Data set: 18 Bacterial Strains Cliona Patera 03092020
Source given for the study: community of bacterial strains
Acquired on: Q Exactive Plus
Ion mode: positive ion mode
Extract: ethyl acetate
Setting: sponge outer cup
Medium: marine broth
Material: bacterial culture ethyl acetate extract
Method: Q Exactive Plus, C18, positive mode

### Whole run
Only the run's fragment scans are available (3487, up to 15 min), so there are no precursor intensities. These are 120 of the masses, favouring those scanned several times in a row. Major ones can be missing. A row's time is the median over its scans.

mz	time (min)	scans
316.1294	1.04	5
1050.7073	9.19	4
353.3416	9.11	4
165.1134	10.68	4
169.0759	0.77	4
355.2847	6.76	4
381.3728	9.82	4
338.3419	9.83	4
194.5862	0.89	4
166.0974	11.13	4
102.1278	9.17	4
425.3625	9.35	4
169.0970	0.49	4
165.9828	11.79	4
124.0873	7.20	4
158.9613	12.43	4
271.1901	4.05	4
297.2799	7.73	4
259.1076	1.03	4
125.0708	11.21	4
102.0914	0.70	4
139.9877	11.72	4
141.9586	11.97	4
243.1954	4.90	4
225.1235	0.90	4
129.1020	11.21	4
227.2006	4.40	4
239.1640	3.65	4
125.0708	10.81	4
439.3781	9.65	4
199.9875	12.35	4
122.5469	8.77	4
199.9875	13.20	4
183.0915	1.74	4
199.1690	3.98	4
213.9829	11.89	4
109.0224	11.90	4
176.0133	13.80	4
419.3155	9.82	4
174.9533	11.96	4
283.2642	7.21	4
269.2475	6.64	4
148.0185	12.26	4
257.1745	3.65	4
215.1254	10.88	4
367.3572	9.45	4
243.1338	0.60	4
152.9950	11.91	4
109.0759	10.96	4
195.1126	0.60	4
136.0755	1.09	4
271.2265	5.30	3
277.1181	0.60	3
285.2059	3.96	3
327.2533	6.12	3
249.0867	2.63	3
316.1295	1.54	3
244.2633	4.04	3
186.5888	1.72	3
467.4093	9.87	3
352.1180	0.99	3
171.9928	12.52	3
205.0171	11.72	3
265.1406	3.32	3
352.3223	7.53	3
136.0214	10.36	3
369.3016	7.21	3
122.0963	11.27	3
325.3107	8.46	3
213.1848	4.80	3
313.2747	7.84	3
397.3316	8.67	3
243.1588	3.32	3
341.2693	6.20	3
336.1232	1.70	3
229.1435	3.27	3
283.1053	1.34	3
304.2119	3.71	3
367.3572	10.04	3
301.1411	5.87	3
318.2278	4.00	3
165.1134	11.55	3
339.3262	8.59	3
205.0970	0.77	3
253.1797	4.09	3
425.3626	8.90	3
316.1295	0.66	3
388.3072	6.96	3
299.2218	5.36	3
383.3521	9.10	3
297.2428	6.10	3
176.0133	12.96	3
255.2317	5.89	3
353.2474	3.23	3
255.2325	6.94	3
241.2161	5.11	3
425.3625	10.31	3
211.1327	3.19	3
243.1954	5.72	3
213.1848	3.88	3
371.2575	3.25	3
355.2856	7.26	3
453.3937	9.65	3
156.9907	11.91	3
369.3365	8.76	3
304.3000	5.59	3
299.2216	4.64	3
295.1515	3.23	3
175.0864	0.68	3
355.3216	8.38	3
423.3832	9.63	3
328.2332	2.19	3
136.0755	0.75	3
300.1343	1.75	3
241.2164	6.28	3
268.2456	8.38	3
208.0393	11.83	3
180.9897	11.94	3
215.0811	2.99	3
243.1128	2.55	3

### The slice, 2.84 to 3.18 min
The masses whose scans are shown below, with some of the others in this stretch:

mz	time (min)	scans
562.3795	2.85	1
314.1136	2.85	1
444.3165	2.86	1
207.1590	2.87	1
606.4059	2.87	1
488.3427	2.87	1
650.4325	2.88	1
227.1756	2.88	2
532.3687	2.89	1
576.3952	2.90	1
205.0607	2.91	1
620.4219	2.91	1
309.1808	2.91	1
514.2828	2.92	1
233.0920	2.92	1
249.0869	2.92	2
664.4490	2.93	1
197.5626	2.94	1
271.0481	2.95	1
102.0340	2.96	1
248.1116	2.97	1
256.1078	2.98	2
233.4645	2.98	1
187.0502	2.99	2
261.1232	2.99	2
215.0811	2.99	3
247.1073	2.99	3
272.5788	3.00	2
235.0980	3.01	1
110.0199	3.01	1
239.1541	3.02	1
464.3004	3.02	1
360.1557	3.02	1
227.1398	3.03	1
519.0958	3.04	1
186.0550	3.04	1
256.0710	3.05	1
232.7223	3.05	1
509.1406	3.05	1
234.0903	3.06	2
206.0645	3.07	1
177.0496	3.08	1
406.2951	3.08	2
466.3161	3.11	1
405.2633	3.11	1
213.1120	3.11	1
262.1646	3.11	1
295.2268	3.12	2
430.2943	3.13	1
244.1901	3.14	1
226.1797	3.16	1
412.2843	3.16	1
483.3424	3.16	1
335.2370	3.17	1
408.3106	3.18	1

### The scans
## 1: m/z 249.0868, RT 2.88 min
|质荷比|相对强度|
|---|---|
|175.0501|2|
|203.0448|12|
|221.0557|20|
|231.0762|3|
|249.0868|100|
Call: Likely formula C12H12N2O4 ([M+H]+, ion C12H13N2O4+).
Possible structures for C12H12N2O4 [M+H]+ (probability): Hydroxynalidixic acid, CCn1cc(C(=O)O)c(=O)c2ccc(CO)nc21 0.10; CCn1cc(C(=O)O)c(=O)c2cc(O)c(C)nc21 0.04; not listed 0.86
Peak formulas, by exact mass: 249.0868 C12H13N2O4+ (precursor); 231.0762 C12H11N2O3+ (loss of H2O); 221.0557 C10H9N2O4+ (loss of C2H4); 203.0448 C10H7N2O3+ (loss of C2H6O); 175.0501 C9H7N2O2+ (loss of C3H6O2)

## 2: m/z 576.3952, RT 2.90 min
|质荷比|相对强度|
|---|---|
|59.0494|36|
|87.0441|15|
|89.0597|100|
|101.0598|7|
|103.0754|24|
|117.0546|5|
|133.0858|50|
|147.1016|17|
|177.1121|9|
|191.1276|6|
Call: Likely formula C26H54O12 ([M+NH4]+, ion C26H58NO12+).
Possible structures for C26H54O12 [M+NH4]+ (probability): COCCOCCOCCOCCOCCOCCOCCOCCOCCOCCOCCOC(C)C 0.21; CCCOCCOCCOCCOCCOCCOCCOCCOCCOCCOCCOCCOC 0.09; CCCOCCOCCOCCOCC(COCCOCCOCCOC)OCCOCCOCCOC 0.04; not listed 0.66
Peak formulas, by exact mass: 191.1276 C9H19O4+; 177.1121 C8H17O4+; 147.1016 C7H15O3+; 133.0858 C6H13O3+; 117.0546 C5H9O3+; 103.0754 C5H11O2+; 101.0598 C5H9O2+; 89.0597 C4H9O2+; 87.0441 C4H7O2+; 59.0494 C3H7O+

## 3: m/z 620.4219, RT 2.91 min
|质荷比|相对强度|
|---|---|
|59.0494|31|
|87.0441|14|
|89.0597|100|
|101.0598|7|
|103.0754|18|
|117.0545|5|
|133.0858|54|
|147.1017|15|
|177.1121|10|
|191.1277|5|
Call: Likely formula C28H58O13 ([M+NH4]+, ion C28H62NO13+).
Peak formulas, by exact mass: 191.1277 C9H19O4+; 177.1121 C8H17O4+; 147.1017 C7H15O3+; 133.0858 C6H13O3+; 117.0545 C5H9O3+; 103.0754 C5H11O2+; 101.0598 C5H9O2+; 89.0597 C4H9O2+; 87.0441 C4H7O2+; 59.0494 C3H7O+

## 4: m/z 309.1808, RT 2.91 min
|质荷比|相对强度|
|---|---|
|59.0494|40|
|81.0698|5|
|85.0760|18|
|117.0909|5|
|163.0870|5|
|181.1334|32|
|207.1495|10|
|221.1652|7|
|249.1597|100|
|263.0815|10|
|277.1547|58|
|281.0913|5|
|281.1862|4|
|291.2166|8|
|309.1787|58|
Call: Precursor loses CH4O to 277.1547, C2H4O2 to 249.1597. Ranked ion formulas (unconfirmed): C16H25N2O4+, score 0.51. The first would be C16H24N2O4 as [M+H]+. Under C16H25N2O4+: fragments: 281.1862 C15H25N2O3+, 277.1547 C15H21N2O3+, 249.1597 C14H21N2O2+, 221.1652 C13H21N2O+, 207.1495 C12H19N2O+, 181.1334 C10H17N2O+, 163.0870 C9H11N2O+, 117.0909 C6H13O2+, 85.0760 C4H9N2+, 81.0698 C6H9+, 59.0494 C3H7O+.

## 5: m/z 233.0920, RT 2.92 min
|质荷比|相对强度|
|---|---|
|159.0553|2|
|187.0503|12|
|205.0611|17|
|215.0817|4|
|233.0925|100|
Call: C12H12N2O3, seen as [M+H]+; assigned to nalidixic acid, CCn1cc(C(=O)O)c(=O)c2ccc(C)nc21.
Possible structures for C12H12N2O3 [M+H]+ (probability): nalidixic acid, CCn1cc(C(=O)O)c(=O)c2ccc(C)nc21 0.93; not listed 0.07
Peak formulas, by exact mass: 233.0925 C12H13N2O3+ (precursor); 215.0817 C12H11N2O2+ (loss of H2O); 205.0611 C10H9N2O3+ (loss of C2H4); 187.0503 C10H7N2O2+ (loss of C2H6O); 159.0553 C9H7N2O+ (loss of C3H6O2)

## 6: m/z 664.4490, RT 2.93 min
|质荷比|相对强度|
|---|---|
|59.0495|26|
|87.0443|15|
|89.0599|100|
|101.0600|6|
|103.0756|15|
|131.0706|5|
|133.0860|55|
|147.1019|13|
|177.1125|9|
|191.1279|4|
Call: Likely formula C30H62O14 ([M+NH4]+, ion C30H66NO14+).
Peak formulas, by exact mass: 191.1279 C9H19O4+; 177.1125 C8H17O4+; 147.1019 C7H15O3+; 133.0860 C6H13O3+; 131.0706 C6H11O3+; 103.0756 C5H11O2+; 101.0600 C5H9O2+; 89.0599 C4H9O2+; 87.0443 C4H7O2+; 59.0495 C3H7O+

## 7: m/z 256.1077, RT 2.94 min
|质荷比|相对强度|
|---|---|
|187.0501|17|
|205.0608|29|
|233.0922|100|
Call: The ion is C14H14N3O2+. This ion alone may not settle the call. Much of the strong signal is not assigned to this ion.

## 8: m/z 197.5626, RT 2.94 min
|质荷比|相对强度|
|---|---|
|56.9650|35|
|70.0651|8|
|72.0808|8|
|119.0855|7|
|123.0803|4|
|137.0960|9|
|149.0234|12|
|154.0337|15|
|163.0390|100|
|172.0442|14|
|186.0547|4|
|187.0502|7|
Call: Not annotated.

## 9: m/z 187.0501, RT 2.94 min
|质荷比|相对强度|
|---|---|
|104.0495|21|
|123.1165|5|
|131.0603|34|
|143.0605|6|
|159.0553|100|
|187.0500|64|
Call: The ion is C10H7N2O2+. Possibly formed in the source.
Peak formulas, by exact mass: 187.0500 C10H7N2O2+ (precursor); 159.0553 C9H7N2O+ (loss of CO); 143.0605 C9H7N2+ (loss of CO2); 131.0603 C8H7N2+ (loss of C2O2); 104.0495 C7H6N+ (loss of C3HNO2)

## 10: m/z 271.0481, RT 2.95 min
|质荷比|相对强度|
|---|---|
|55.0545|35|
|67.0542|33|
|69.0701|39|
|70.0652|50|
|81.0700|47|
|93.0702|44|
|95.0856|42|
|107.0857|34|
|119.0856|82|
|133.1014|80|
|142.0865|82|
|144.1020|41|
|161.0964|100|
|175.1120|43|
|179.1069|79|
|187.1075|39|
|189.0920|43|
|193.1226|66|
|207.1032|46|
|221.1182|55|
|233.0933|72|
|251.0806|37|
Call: The ion is C12H12KN2O3+. This ion alone may not settle the call.

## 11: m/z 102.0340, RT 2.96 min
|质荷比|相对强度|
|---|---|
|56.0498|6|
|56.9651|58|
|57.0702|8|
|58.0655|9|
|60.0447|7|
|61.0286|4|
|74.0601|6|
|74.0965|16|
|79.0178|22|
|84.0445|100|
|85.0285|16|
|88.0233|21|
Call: No confident match or formula.

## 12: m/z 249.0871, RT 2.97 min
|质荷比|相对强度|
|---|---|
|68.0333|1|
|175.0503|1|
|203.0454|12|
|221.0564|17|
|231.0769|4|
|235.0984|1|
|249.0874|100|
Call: Likely formula C12H12N2O4 ([M+H]+, ion C12H13N2O4+).
Possible structures for C12H12N2O4 [M+H]+ (probability): Hydroxynalidixic acid, CCn1cc(C(=O)O)c(=O)c2ccc(CO)nc21 0.10; CCn1cc(C(=O)O)c(=O)c2cc(O)c(C)nc21 0.04; not listed 0.86
Peak formulas, by exact mass: 249.0874 C12H13N2O4+ (precursor); 231.0769 C12H11N2O3+ (loss of H2O); 221.0564 C10H9N2O4+ (loss of C2H4); 203.0454 C10H7N2O3+ (loss of C2H6O); 175.0503 C9H7N2O2+ (loss of C3H6O2)

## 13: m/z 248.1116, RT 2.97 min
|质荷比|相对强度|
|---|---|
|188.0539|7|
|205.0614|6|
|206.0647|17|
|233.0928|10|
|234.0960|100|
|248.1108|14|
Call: Ion formula probably C13H15N2O3+. What was isolated is the M+1 isotope of that ion.

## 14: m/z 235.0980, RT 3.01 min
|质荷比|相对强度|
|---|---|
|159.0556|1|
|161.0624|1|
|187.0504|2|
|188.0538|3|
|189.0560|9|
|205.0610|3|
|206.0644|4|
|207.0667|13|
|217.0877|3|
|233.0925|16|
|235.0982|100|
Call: Ion formula probably C12H13N2O3+. What was isolated is the M+2 isotope of that ion.

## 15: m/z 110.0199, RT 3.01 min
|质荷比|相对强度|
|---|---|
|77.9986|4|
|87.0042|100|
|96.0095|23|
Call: Reads as inorganic or metal-containing ion.

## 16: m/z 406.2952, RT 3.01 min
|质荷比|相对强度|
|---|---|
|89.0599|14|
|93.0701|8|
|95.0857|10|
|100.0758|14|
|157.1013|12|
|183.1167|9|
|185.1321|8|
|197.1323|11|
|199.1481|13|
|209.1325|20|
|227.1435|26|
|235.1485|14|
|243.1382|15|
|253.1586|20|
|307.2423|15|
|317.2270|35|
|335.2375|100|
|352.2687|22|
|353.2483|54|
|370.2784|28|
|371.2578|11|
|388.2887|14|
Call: Level 3: related to the [M+H]+ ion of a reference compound, CC(CCC(=O)OCCN)C1CCC2C3C(O)CC4CC(O)CCC4(C)C3CC(=O)C12C, with -C2H4O (-44.0262 Da). (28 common, 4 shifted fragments) So [M+H]+ of C24H39NO4. The formula is firmer than the structure.
Peak formulas, by exact mass: 371.2578 C24H35O3+ (loss of H2O + NH3); 353.2483 C24H33O2+ (loss of 2 H2O + NH3); 335.2375 C24H31O+; 317.2270 C24H29+; 307.2423 C23H31+; 199.1481 C15H19+; 197.1323 C15H17+; 185.1321 C14H17+; 183.1167 C14H15+; 157.1013 C12H13+; 100.0758 C5H10NO+; 95.0857 C7H11+

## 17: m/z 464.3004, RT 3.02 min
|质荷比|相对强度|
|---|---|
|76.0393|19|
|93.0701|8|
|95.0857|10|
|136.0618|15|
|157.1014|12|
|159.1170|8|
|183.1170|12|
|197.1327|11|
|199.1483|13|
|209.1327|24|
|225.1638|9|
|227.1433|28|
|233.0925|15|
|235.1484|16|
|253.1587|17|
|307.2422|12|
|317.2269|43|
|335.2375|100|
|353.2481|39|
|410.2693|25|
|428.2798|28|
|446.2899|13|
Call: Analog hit: glycocholic acid | CC(CCC(=O)NCC(=O)O)C1CCC2C3C(O)CC4CC(O)CCC4(C)C3CC(O)C12C | [M+H]+ | delta -2.0157 | -H2. 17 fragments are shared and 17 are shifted. So [M+H]+ of C26H41NO6. Reads as two fewer hydrogens (one more ring or double bond). Treat the relationship as a lead only.
Peak formulas, by exact mass: 446.2899 C26H40NO5+ (loss of H2O); 428.2798 C26H38NO4+ (loss of 2 H2O); 410.2693 C26H36NO3+ (loss of 3 H2O); 353.2481 C24H33O2+; 335.2375 C24H31O+; 317.2269 C24H29+; 307.2422 C23H31+; 253.1587 C18H21O+; 235.1484 C18H19+; 227.1433 C16H19O+; 225.1638 C17H21+; 209.1327 C16H17+; 199.1483 C15H19+; 197.1327 C15H17+; 183.1170 C14H15+; 159.1170 C12H15+; 157.1014 C12H13+; 76.0393 C2H6NO2+

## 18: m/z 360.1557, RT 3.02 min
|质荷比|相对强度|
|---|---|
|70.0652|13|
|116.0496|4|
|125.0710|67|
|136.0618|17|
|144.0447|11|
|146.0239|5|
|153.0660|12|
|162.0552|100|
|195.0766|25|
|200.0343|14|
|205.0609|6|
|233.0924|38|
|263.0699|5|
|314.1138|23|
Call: Ion formula probably C18H22N3O5+.
Peak formulas, by exact mass: 314.1138 C16H16N3O4+ (loss of C2H6O); 263.0699 C17H11O3+; 233.0924 C12H13N2O3+; 205.0609 C10H9N2O3+; 200.0343 C11H6NO3+; 195.0766 C9H11N2O3+; 162.0552 C9H8NO2+; 153.0660 C7H9N2O2+; 144.0447 C9H6NO+; 125.0710 C6H9N2O+; 116.0496 C8H6N+; 70.0652 C4H8N+

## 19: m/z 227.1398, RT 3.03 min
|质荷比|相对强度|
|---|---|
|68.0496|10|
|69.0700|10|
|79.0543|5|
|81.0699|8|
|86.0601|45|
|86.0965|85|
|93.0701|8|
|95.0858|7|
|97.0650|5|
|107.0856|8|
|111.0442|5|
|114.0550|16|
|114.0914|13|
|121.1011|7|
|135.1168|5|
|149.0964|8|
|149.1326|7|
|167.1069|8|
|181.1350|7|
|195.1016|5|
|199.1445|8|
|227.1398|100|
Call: Likely formula C11H18N2O3 ([M+H]+, ion C11H19N2O3+).
Possible structures for C11H18N2O3 [M+H]+ (probability): cyclo(L-Leu-L-4-Hyp), CC(C)CC1NC(=O)C2CC(O)CN2C1=O 0.06; CC(C)CC1NC(=O)C2C(O)CCN2C1=O 0.06; CCC(C)C1NC(=O)C2CC(O)CN2C1=O 0.05; CCC(C)C1NC(=O)C2C(O)CCN2C1=O 0.05; not listed 0.78
Peak formulas, by exact mass: 227.1398 C11H19N2O3+ (precursor); 199.1445 C10H19N2O2+ (loss of CO); 167.1069 C10H15O2+ (loss of CH4N2O); 149.0964 C10H13O+ (loss of CH6N2O2); 135.1168 C10H15+ (loss of CH4N2O3); 121.1011 C9H13+; 114.0914 C6H12NO+; 114.0550 C5H8NO2+; 111.0442 C6H7O2+; 107.0856 C8H11+; 97.0650 C6H9O+; 95.0858 C7H11+; 93.0701 C7H9+; 86.0965 C5H12N+; 86.0601 C4H8NO+; 81.0699 C6H9+; 79.0543 C6H7+; 69.0700 C5H9+; 68.0496 C4H6N+

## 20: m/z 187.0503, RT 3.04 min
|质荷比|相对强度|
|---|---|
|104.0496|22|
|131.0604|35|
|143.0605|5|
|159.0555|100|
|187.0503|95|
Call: The ion is C10H7N2O2+. Possibly formed in the source.
Peak formulas, by exact mass: 187.0503 C10H7N2O2+ (precursor); 159.0555 C9H7N2O+ (loss of CO); 143.0605 C9H7N2+ (loss of CO2); 131.0604 C8H7N2+ (loss of C2O2); 104.0496 C7H6N+ (loss of C3HNO2)

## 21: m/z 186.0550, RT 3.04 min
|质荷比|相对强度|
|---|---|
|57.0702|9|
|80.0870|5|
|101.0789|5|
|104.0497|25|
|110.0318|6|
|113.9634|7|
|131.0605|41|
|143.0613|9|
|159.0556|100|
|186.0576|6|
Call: By mass alone: 104.0497 C7H6N+.

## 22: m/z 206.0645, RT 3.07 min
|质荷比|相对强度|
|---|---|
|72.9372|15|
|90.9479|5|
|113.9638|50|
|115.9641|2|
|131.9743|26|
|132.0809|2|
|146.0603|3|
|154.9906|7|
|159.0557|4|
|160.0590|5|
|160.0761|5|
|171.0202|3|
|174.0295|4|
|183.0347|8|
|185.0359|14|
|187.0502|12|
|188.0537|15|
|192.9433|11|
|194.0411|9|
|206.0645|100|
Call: Precursor loses H2O to 188.0537, CH2O2 to 160.0590.

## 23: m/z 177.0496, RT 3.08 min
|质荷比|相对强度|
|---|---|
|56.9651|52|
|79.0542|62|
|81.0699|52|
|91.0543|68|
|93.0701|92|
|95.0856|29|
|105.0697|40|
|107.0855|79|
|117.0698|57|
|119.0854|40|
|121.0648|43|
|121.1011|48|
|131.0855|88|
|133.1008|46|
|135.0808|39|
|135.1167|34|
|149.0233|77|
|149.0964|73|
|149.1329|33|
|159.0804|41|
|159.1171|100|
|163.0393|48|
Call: By mass alone: 117.0698 C9H9+, 91.0543 C7H7+.

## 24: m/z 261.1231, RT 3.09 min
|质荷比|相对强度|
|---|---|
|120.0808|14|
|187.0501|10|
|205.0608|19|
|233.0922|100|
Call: The ion is C14H17N2O3+.
Peak formulas, by exact mass: 233.0922 C12H13N2O3+ (loss of C2H4); 205.0608 C10H9N2O3+ (loss of C4H8); 187.0501 C10H7N2O2+ (loss of C4H10O); 120.0808 C8H10N+

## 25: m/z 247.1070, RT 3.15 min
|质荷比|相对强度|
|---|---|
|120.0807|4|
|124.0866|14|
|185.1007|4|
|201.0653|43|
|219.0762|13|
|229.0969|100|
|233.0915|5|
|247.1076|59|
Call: Tentatively CCn1cc(C(=O)OC)c(=O)c2ccc(C)nc21 (C13H14N2O3, [M+H]+). A better scan would help confirm this.
Possible structures for C13H14N2O3 [M+H]+ (probability): CCn1cc(C(=O)OC)c(=O)c2ccc(C)nc21 0.53; not listed 0.47
Peak formulas, by exact mass: 247.1076 C13H15N2O3+ (precursor); 233.0915 C12H13N2O3+ (loss of CH2); 229.0969 C13H13N2O2+ (loss of H2O); 219.0762 C11H11N2O3+ (loss of C2H4); 201.0653 C11H9N2O2+ (loss of C2H6O); 120.0807 C8H10N+

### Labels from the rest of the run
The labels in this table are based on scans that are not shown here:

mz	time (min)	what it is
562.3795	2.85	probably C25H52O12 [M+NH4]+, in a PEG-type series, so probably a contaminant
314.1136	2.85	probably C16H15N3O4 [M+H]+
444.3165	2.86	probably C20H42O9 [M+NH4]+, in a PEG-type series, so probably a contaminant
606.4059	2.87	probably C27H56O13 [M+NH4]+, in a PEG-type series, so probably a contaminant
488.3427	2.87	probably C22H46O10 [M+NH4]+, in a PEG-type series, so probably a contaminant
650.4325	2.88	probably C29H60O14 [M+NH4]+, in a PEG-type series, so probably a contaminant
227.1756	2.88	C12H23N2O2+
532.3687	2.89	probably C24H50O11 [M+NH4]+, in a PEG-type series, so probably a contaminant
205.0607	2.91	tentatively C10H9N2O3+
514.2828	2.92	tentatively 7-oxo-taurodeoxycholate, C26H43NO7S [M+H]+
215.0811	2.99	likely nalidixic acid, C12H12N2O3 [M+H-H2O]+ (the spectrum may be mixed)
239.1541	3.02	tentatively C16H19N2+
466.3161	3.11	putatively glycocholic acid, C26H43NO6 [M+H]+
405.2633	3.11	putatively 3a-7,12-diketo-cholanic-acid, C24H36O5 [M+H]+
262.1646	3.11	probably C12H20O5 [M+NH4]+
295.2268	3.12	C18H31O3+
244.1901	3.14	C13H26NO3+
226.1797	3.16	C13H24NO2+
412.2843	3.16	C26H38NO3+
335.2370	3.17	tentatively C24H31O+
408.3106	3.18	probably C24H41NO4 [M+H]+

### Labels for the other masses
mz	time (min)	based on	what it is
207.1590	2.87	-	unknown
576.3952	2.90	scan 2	probably C26H54O12 [M+NH4]+, in a PEG-type series, so probably a contaminant
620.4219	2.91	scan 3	probably C28H58O13 [M+NH4]+, in a PEG-type series, so probably a contaminant
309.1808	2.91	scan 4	unknown
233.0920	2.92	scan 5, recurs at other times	nalidixic acid, C12H12N2O3 [M+H]+ (perhaps background, or a peak's tail)
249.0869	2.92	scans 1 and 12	probably C12H12N2O4 [M+H]+
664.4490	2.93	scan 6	probably C30H62O14 [M+NH4]+, in a PEG-type series, so probably a contaminant
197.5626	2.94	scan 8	unknown
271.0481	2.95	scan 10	probably C12H12KN2O3+
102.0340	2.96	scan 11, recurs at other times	unknown (perhaps background, or a peak's tail)
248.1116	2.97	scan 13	perhaps an isotope peak of C13H15N2O3+
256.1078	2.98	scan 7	probably C14H14N3O2+ (the spectrum may be mixed)
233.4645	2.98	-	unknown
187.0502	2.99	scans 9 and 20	C10H7N2O2+
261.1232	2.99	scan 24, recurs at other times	C14H17N2O3+ (perhaps background, or a peak's tail)
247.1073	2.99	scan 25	tentatively CCn1cc(C(=O)OC)c(=O)c2ccc(C)nc21, C13H14N2O3 [M+H]+
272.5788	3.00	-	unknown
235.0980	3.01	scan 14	perhaps an isotope peak of C12H13N2O3+
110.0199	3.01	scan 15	probably an inorganic or metal-containing ion
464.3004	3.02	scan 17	probably C26H41NO6 [M+H]+
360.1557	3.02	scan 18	tentatively C18H22N3O5+
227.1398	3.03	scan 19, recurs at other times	probably C11H18N2O3 [M+H]+ (perhaps background, or a peak's tail)
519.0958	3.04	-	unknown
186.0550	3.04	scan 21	unknown
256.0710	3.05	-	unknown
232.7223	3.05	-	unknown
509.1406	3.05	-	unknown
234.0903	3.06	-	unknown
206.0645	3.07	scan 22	unknown
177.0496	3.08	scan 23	unknown
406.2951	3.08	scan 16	probably C24H39NO4 [M+H]+
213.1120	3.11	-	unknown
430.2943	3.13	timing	probably [M+H-2H2O]+ of the molecule that gives 466.3161 (putatively glycocholic acid)
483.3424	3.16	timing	probably [M+NH4]+ of the molecule that gives 466.3161 (putatively glycocholic acid)

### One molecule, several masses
- At 3.11 min, 3 masses probably come from one molecule, putatively glycocholic acid (C26H43NO6): 466.3161 [M+H]+, 483.3424 [M+NH4]+ and 430.2943 [M+H-2H2O]+.